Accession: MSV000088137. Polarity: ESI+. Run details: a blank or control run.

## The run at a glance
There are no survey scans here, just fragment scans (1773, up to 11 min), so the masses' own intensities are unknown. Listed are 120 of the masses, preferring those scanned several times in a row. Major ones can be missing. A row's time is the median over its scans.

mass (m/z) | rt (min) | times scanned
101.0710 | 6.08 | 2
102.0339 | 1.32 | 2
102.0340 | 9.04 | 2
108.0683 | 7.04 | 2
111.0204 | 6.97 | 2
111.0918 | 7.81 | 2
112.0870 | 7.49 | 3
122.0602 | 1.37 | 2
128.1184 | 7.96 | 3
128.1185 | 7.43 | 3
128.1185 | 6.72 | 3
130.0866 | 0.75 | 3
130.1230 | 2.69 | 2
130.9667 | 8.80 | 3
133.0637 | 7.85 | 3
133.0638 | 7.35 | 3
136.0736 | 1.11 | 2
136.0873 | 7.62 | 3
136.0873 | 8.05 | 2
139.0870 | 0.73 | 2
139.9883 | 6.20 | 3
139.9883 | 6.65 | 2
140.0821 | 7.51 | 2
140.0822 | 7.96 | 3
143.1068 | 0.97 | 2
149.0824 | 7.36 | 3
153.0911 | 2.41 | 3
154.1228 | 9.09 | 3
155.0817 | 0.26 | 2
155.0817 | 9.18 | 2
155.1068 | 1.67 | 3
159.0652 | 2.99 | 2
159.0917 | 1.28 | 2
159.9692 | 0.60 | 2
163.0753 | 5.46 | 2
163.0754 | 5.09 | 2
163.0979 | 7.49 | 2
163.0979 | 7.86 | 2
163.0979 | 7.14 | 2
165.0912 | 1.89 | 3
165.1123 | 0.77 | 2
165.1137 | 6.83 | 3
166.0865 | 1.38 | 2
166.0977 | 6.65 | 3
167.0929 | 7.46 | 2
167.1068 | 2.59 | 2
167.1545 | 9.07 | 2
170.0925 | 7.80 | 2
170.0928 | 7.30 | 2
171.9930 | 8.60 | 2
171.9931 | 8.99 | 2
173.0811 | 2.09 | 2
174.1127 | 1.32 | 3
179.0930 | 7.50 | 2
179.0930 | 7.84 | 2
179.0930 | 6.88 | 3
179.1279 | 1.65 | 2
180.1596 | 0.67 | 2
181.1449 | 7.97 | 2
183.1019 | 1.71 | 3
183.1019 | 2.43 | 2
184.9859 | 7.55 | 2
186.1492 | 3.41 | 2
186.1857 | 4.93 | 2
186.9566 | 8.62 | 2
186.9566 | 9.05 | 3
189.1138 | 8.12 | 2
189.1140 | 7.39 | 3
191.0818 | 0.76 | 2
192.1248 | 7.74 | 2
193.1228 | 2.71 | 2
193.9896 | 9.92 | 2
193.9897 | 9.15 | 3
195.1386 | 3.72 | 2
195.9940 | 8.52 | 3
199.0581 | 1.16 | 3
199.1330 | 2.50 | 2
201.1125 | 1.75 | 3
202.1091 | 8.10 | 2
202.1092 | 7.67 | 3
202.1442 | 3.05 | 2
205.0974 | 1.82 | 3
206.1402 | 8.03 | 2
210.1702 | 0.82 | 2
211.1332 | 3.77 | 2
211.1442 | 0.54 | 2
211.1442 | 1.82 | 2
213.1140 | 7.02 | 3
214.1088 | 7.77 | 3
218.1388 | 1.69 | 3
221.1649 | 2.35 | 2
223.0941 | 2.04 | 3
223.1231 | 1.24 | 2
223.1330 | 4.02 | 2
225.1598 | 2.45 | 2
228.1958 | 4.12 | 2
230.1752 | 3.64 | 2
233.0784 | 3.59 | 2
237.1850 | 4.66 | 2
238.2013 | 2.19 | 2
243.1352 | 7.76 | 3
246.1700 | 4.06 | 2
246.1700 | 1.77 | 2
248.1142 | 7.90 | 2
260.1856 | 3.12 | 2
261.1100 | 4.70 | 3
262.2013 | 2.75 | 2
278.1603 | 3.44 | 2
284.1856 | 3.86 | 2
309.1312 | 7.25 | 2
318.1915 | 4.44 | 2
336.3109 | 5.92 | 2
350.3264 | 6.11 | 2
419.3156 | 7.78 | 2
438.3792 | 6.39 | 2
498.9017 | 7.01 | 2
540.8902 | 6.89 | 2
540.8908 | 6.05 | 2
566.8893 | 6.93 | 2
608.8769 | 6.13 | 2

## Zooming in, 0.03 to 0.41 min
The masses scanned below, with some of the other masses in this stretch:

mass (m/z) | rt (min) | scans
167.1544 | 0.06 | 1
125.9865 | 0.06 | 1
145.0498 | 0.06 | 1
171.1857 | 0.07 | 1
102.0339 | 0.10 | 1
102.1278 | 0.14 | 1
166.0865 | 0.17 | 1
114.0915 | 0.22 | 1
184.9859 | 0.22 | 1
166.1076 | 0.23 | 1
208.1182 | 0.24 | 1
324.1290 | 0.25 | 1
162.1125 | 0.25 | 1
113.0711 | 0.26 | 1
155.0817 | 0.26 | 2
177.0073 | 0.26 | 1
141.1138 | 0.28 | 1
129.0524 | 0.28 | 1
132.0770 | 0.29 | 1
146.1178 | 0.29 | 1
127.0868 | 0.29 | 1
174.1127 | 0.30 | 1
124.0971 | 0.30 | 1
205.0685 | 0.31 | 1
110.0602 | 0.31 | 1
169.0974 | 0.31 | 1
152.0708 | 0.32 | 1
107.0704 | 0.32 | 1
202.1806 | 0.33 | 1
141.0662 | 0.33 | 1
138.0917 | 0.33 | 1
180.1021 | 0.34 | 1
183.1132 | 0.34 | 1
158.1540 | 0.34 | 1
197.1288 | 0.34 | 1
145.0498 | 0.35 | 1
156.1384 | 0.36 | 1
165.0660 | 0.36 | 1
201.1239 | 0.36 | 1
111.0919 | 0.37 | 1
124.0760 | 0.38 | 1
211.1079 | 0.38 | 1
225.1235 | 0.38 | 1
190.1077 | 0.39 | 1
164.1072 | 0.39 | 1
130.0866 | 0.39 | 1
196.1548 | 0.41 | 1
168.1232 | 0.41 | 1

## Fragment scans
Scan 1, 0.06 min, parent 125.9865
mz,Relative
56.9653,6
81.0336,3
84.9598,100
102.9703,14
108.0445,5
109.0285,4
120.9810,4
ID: Reads as calcium adduct ion (CaC3H4NO2+).

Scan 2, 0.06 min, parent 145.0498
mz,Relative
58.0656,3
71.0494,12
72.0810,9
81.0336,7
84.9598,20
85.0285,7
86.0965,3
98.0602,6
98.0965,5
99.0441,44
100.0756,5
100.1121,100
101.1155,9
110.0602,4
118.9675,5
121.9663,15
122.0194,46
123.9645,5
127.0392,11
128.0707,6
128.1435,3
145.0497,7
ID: Ion formula C6H9O4+; adduct and structure open. Some main peaks are unassigned, so the spectrum may be mixed.

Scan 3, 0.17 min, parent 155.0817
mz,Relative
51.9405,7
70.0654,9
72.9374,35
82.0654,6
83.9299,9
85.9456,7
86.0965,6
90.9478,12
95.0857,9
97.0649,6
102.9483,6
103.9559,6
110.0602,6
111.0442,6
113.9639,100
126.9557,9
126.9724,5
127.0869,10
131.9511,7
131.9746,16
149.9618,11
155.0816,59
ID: C7H11N2O2+; most likely C7H10N2O2 as [M+H]+. No structure assigned. Some main peaks are unassigned, so the spectrum may be mixed.

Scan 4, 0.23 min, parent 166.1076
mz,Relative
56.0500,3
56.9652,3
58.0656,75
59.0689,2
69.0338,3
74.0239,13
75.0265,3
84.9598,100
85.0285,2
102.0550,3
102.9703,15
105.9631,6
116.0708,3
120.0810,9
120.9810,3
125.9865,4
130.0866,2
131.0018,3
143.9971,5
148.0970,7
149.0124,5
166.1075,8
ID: Ion formula probably C6H16NO4+. Some main peaks are unassigned, so the spectrum may be mixed.

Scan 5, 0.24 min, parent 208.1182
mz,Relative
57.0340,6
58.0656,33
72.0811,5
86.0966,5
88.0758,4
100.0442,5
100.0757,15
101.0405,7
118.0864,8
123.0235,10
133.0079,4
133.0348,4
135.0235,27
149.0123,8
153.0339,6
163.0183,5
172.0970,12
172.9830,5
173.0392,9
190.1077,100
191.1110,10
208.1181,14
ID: C8H18NO5+; most likely C8H17NO5 as [M+H]+. No structure assigned.
Peak assignments: 208.1181 = C8H18NO5+ (precursor) | 190.1077 = C8H16NO4+ (loss of H2O) | 172.0970 = C8H14NO3+ (loss of 2 H2O) | 118.0864 = C5H12NO2+ (loss of C3H6O3) | 100.0757 = C5H10NO+ | 88.0758 = C4H10NO+ | 86.0966 = C5H12N+ | 72.0811 = C4H10N+ | 58.0656 = C3H8N+ | 57.0340 = C3H5O+

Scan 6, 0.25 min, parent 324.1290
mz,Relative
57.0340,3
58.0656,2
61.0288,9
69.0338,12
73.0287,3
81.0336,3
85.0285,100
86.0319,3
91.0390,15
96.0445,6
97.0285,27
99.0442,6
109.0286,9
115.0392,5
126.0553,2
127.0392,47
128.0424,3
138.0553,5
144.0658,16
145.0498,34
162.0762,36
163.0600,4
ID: Ion formula C12H22NO9+; adduct and structure open.
Peak assignments: 163.0600 = C6H11O5+ | 162.0762 = C6H12NO4+ | 145.0498 = C6H9O4+ | 144.0658 = C6H10NO3+ | 138.0553 = C7H8NO2+ | 127.0392 = C6H7O3+ | 115.0392 = C5H7O3+ | 109.0286 = C6H5O2+ | 99.0442 = C5H7O2+ | 97.0285 = C5H5O2+ | 96.0445 = C5H6NO+ | 91.0390 = C3H7O3+ | 85.0285 = C4H5O2+ | 69.0338 = C4H5O+ | 61.0288 = C2H5O2+

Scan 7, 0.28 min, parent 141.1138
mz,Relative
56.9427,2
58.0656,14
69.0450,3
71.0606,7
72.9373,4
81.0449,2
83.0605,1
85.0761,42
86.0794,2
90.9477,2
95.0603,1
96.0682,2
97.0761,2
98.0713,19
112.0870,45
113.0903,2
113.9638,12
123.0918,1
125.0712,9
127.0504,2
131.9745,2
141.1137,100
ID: Likely Methenamine, C1N2CN3CN1CN(C2)C3 (C6H12N4, [M+H]+). Class: Diazinanes.
Peak assignments: 141.1137 = C6H13N4+ (precursor) | 112.0870 = C5H10N3+ (loss of CH3N) | 98.0713 = C4H8N3+ (loss of C2H5N) | 85.0761 = C4H9N2+ (loss of C2H4N2) | 81.0449 = C4H5N2+ (loss of C2H8N2) | 71.0606 = C3H7N2+ (loss of C3H6N2) | 69.0450 = C3H5N2+ (loss of C3H8N2) | 58.0656 = C3H8N+ (loss of C3H5N3)
Possible structures for C6H12N4 [M+H]+ (probability): Methenamine, C1N2CN3CN1CN(C2)C3, p=0.87 | something else, p=0.13

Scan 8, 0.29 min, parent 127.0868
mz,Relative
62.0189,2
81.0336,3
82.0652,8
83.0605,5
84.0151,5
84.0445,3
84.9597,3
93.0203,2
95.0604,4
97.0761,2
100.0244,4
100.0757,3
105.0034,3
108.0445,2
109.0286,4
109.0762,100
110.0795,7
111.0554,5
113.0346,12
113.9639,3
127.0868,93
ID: C6H11N2O+; most likely C6H10N2O as [M+H]+. No structure assigned.
Peak assignments: 127.0868 = C6H11N2O+ (precursor) | 111.0554 = C5H7N2O+ (loss of CH4) | 109.0762 = C6H9N2+ (loss of H2O) | 95.0604 = C5H7N2+ (loss of CH4O) | 83.0605 = C4H7N2+ (loss of C2H4O) | 82.0652 = C5H8N+ (loss of CH3NO)

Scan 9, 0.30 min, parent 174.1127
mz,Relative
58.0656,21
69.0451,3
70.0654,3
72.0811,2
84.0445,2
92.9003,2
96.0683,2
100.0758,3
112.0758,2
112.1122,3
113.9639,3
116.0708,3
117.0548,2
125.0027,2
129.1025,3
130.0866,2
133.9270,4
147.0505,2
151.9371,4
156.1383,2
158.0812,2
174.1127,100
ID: Ion formula probably C8H16NO3+.
Peak assignments: 174.1127 = C8H16NO3+ (precursor) | 158.0812 = C7H12NO3+ (loss of CH4) | 130.0866 = C6H12NO2+ (loss of C2H4O) | 117.0548 = C5H9O3+ (loss of C3H7N) | 116.0708 = C5H10NO2+ (loss of C3H6O) | 112.1122 = C7H14N+ (loss of CH2O3) | 112.0758 = C6H10NO+ (loss of C2H6O2) | 100.0758 = C5H10NO+ (loss of C3H6O2) | 84.0445 = C4H6NO+ (loss of C4H10O2) | 72.0811 = C4H10N+ | 70.0654 = C4H8N+ | 58.0656 = C3H8N+

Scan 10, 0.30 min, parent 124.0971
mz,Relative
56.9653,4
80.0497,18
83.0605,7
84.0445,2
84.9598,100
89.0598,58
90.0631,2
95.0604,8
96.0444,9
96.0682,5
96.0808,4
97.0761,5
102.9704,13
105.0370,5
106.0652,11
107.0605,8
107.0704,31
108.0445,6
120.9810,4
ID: Ion formula C4H14NO3+; adduct and structure open.

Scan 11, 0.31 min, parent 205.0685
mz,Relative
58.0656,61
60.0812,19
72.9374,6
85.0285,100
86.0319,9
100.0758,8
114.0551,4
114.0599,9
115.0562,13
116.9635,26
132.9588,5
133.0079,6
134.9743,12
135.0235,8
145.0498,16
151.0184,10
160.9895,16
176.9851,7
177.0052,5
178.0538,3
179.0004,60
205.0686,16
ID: Ion formula C6H14NaO6+; adduct and structure open. Another ion of the same compound would help confirm this. Some main peaks are unassigned, so the spectrum may be mixed.

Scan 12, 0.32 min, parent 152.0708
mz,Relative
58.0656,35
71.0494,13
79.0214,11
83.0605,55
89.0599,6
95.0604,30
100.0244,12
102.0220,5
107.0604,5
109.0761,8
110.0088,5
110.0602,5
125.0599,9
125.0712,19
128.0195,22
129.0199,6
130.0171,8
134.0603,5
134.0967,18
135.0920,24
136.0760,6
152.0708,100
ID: Ion formula C8H10NO2+; adduct and structure open.

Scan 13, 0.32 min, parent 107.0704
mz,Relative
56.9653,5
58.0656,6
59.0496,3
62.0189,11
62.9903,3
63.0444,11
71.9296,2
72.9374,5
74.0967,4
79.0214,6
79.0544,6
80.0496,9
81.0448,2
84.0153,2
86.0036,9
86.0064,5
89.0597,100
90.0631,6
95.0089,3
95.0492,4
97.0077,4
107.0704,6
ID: C4H11O3+; most likely C4H10O3 as [M+H]+. No structure assigned.
Peak assignments: 107.0704 = C4H11O3+ (precursor) | 89.0597 = C4H9O2+ (loss of H2O) | 63.0444 = C2H7O2+ (loss of C2H4O)
Possible structures for C4H10O3 [M+H]+ (probability): Diethylene glycol, OCCOCCO, p=0.30 | something else, p=0.70

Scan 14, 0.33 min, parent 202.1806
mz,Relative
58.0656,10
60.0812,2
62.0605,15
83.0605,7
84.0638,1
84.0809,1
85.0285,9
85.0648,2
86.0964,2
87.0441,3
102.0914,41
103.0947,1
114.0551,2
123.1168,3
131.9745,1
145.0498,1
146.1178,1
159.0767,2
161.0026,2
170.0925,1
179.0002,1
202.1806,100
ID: [M+H]+ of C11H23NO2. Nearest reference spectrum 4-Hydroxy-1-(2-hydroxyethyl)-2,2,6,6-tetramethylpiperidine, CC1(C)CC(O)CC(C)(C)N1CCO; the fit is partial, so an isomer is as likely.
Peak assignments: 202.1806 = C11H24NO2+ (precursor) | 146.1178 = C7H16NO2+ (loss of C4H8) | 123.1168 = C9H15+ | 102.0914 = C5H12NO+ | 85.0648 = C5H9O+ | 84.0809 = C5H10N+ | 62.0605 = C2H8NO+ | 58.0656 = C3H8N+

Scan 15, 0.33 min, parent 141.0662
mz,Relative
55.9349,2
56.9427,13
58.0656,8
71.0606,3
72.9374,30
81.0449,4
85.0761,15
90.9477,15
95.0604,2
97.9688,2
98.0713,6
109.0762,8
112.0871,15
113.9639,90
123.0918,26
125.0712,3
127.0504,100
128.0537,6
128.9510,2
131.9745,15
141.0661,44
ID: C6H9N2O2+; most likely C6H8N2O2 as [M+H]+. No structure assigned.

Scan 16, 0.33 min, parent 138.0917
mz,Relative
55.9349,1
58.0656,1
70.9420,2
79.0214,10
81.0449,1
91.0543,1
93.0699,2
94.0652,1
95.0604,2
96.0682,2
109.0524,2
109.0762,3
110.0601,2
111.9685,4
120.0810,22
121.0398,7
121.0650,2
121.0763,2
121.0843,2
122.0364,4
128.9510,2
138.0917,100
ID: C8H12NO+; most likely C8H11NO as [M+H]+. No structure assigned.

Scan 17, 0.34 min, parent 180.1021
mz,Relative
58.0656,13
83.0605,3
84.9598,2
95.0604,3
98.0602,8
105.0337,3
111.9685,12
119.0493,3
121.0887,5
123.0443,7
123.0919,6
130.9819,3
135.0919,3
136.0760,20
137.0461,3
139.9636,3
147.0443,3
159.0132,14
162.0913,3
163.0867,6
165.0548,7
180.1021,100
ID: C10H14NO2+; most likely C10H13NO2 as [M+H]+. No structure assigned.

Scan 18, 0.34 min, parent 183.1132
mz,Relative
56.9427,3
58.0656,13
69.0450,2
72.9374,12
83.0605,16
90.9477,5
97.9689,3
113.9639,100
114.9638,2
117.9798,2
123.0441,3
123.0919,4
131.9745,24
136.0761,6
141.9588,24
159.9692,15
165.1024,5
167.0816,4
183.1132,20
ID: Ion formula probably C9H15N2O2+. Another ion of the same compound would help confirm this. Some main peaks are unassigned, so the spectrum may be mixed.

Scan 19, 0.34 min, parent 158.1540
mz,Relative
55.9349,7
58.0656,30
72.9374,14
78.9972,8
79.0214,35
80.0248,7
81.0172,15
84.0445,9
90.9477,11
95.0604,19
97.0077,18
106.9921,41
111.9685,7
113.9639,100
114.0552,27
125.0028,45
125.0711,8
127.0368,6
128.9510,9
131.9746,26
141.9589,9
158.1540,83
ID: Ion formula probably C9H20NO+. The call may need more than this one scan. Some main peaks are unassigned, so the spectrum may be mixed.

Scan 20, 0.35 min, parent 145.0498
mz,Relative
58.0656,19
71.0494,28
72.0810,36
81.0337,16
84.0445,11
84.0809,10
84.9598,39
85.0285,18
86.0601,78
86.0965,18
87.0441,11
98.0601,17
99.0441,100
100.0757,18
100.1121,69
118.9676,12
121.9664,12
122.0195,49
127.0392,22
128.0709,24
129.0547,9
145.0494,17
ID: Mass differences fit H2O to 127.0392, CH2O2 to 99.0441, C2H4O2 to 85.0285, C2H2O3 to 71.0494. Fragments with one fitting formula: 129.0547 C6H9O3+, 127.0392 C6H7O3+, 99.0441 C5H7O2+, 87.0441 C4H7O2+, 85.0285 C4H5O2+, 84.0445 C4H6NO+, 81.0337 C5H5O+, 71.0494 C4H7O+.

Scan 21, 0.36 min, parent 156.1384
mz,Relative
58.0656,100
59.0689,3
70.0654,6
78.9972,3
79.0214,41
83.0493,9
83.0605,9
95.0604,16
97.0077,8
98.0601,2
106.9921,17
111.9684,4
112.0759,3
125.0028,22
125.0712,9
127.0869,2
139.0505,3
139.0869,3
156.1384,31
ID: Ion formula C9H18NO+; adduct and structure open.
Peak assignments: 156.1384 = C9H18NO+ (precursor) | 83.0493 = C5H7O+ (loss of C4H11N) | 70.0654 = C4H8N+ (loss of C5H10O) | 58.0656 = C3H8N+ (loss of C6H10O)
Possible structures for C9H17NO [M+H]+ (probability): Triacetonamine, CC1(C)CC(=O)CC(C)(C)N1, p=0.45 | something else, p=0.55

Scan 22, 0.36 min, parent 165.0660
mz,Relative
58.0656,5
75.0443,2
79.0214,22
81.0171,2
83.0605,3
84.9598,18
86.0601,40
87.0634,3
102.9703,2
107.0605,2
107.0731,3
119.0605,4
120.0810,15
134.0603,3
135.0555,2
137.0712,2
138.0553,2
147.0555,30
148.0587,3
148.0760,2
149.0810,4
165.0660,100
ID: C8H9N2O2+; most likely C8H8N2O2 as [M+H]+. No structure assigned.

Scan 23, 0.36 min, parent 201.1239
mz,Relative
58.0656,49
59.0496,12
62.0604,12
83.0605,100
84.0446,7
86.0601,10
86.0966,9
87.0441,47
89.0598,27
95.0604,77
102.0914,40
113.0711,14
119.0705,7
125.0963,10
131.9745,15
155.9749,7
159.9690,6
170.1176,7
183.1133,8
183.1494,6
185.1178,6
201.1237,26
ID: Ion formula C9H17N2O3+; adduct and structure open.
Peak assignments: 201.1237 = C9H17N2O3+ (precursor) | 183.1133 = C9H15N2O2+ (loss of H2O) | 125.0963 = C8H13O+ (loss of CH4N2O2) | 119.0705 = C5H11O3+ (loss of C4H6N2) | 113.0711 = C5H9N2O+ (loss of C4H8O2) | 102.0914 = C5H12NO+ (loss of C4H5NO2) | 95.0604 = C5H7N2+ | 89.0598 = C4H9O2+ | 87.0441 = C4H7O2+ | 86.0966 = C5H12N+ | 86.0601 = C4H8NO+ | 84.0446 = C4H6NO+ | 83.0605 = C4H7N2+ | 62.0604 = C2H8NO+ | 59.0496 = C3H7O+ | 58.0656 = C3H8N+

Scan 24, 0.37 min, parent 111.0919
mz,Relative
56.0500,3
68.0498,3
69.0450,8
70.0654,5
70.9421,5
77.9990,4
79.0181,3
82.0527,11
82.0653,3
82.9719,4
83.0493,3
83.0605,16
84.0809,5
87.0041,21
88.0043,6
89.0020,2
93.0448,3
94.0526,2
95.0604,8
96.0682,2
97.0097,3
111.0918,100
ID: Ion formula probably C6H11N2+.
Peak assignments: 111.0918 = C6H11N2+ (precursor) | 95.0604 = C5H7N2+ (loss of CH4) | 84.0809 = C5H10N+ (loss of HCN) | 83.0605 = C4H7N2+ (loss of C2H4) | 82.0653 = C5H8N+ (loss of CH3N) | 70.0654 = C4H8N+ (loss of C2H3N) | 69.0450 = C3H5N2+ (loss of C3H6) | 68.0498 = C4H6N+ (loss of C2H5N) | 56.0500 = C3H6N+ (loss of C3H5N)

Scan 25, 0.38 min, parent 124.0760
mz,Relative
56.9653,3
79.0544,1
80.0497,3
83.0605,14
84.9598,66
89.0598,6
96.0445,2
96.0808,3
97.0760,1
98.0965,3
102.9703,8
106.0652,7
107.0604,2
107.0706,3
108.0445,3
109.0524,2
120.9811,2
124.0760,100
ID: Ion formula C7H10NO+; adduct and structure open. A better scan would help confirm this.

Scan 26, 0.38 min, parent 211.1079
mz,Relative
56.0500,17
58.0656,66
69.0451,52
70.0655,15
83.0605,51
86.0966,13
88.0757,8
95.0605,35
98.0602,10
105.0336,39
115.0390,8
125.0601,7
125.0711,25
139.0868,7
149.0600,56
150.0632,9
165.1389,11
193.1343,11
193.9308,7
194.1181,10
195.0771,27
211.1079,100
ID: Ion formula probably C10H15N2O3+.
Peak assignments: 211.1079 = C10H15N2O3+ (precursor) | 195.0771 = C9H11N2O3+ (loss of CH4) | 149.0600 = C9H9O2+ (loss of CH6N2O) | 139.0868 = C7H11N2O+ (loss of C3H4O2) | 125.0711 = C6H9N2O+ (loss of C4H6O2) | 125.0601 = C7H9O2+ (loss of C3H6N2O) | 115.0390 = C5H7O3+ (loss of C5H8N2) | 105.0336 = C7H5O+ | 98.0602 = C5H8NO+ | 95.0605 = C5H7N2+ | 88.0757 = C4H10NO+ | 86.0966 = C5H12N+ | 83.0605 = C4H7N2+ | 70.0655 = C4H8N+ | 69.0451 = C3H5N2+ | 58.0656 = C3H8N+ | 56.0500 = C3H6N+

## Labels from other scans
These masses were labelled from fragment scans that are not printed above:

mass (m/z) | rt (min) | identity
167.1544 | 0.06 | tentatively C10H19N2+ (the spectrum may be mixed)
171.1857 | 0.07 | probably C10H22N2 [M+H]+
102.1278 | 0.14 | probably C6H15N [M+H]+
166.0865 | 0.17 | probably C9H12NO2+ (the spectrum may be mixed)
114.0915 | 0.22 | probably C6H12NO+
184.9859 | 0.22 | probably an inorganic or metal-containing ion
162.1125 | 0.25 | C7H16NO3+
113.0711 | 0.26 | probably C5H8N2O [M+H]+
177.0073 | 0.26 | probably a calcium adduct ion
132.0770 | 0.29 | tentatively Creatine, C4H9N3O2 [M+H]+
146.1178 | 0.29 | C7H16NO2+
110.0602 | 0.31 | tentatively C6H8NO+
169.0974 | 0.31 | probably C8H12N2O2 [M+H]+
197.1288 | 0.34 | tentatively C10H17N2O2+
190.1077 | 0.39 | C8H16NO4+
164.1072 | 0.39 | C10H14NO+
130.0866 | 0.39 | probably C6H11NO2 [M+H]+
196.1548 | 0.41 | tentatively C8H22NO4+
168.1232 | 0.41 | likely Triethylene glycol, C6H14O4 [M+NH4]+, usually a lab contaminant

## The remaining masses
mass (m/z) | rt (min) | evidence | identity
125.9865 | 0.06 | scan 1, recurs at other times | probably a calcium adduct ion (perhaps background, or a peak's tail)
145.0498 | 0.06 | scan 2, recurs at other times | probably C6H9O4+ (the spectrum may be mixed) (perhaps background, or a peak's tail)
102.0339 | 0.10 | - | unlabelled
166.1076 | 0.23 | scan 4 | tentatively C6H16NO4+ (the spectrum may be mixed)
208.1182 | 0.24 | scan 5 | probably C8H17NO5 [M+H]+
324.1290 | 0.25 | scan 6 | C12H22NO9+
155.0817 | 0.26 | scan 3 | probably C7H10N2O2 [M+H]+ (the spectrum may be mixed)
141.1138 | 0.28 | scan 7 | likely Methenamine, C6H12N4 [M+H]+, usually a lab contaminant
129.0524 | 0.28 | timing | probably [M+Na]+ of the molecule that gives 107.0704 (C4H10O3)
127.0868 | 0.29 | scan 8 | probably C6H10N2O [M+H]+
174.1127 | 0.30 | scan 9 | tentatively C8H16NO3+
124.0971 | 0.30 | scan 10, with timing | probably [M+NH4]+ of the molecule that gives 107.0704 (C4H10O3)
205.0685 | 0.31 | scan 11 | probably C6H14NaO6+ (the spectrum may be mixed)
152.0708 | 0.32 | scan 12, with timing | probably [M+H-NH3]+ of the molecule that gives 169.0974 (C8H12N2O2)
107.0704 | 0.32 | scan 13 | probably C4H10O3 [M+H]+
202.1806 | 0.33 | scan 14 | tentatively 4-Hydroxy-1-(2-hydroxyethyl)-2,2,6,6-tetramethylpiperidine or an isomer, C11H23NO2 [M+H]+, usually a lab contaminant
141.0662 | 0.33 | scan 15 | probably C6H8N2O2 [M+H]+
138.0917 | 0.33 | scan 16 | probably C8H11NO [M+H]+
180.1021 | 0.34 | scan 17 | probably C10H13NO2 [M+H]+
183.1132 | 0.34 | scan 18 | tentatively C9H15N2O2+ (the spectrum may be mixed)
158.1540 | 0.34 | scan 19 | tentatively C9H20NO+ (the spectrum may be mixed)
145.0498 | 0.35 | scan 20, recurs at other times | unlabelled (perhaps background, or a peak's tail)
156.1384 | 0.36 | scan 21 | C9H18NO+
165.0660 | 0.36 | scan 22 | probably C8H8N2O2 [M+H]+
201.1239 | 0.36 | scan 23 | C9H17N2O3+
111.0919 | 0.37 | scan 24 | tentatively C6H11N2+
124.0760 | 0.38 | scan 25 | probably C7H10NO+
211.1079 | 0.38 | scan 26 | tentatively C10H15N2O3+
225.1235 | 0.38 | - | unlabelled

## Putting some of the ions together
- At 0.31 min, 2 masses probably come from one molecule, C8H12N2O2: 169.0974 [M+H]+ and 152.0708 [M+H-NH3]+.
- At 0.32 min, 3 masses probably come from one molecule, C4H10O3: 107.0704 [M+H]+, 129.0524 [M+Na]+ and 124.0971 [M+NH4]+.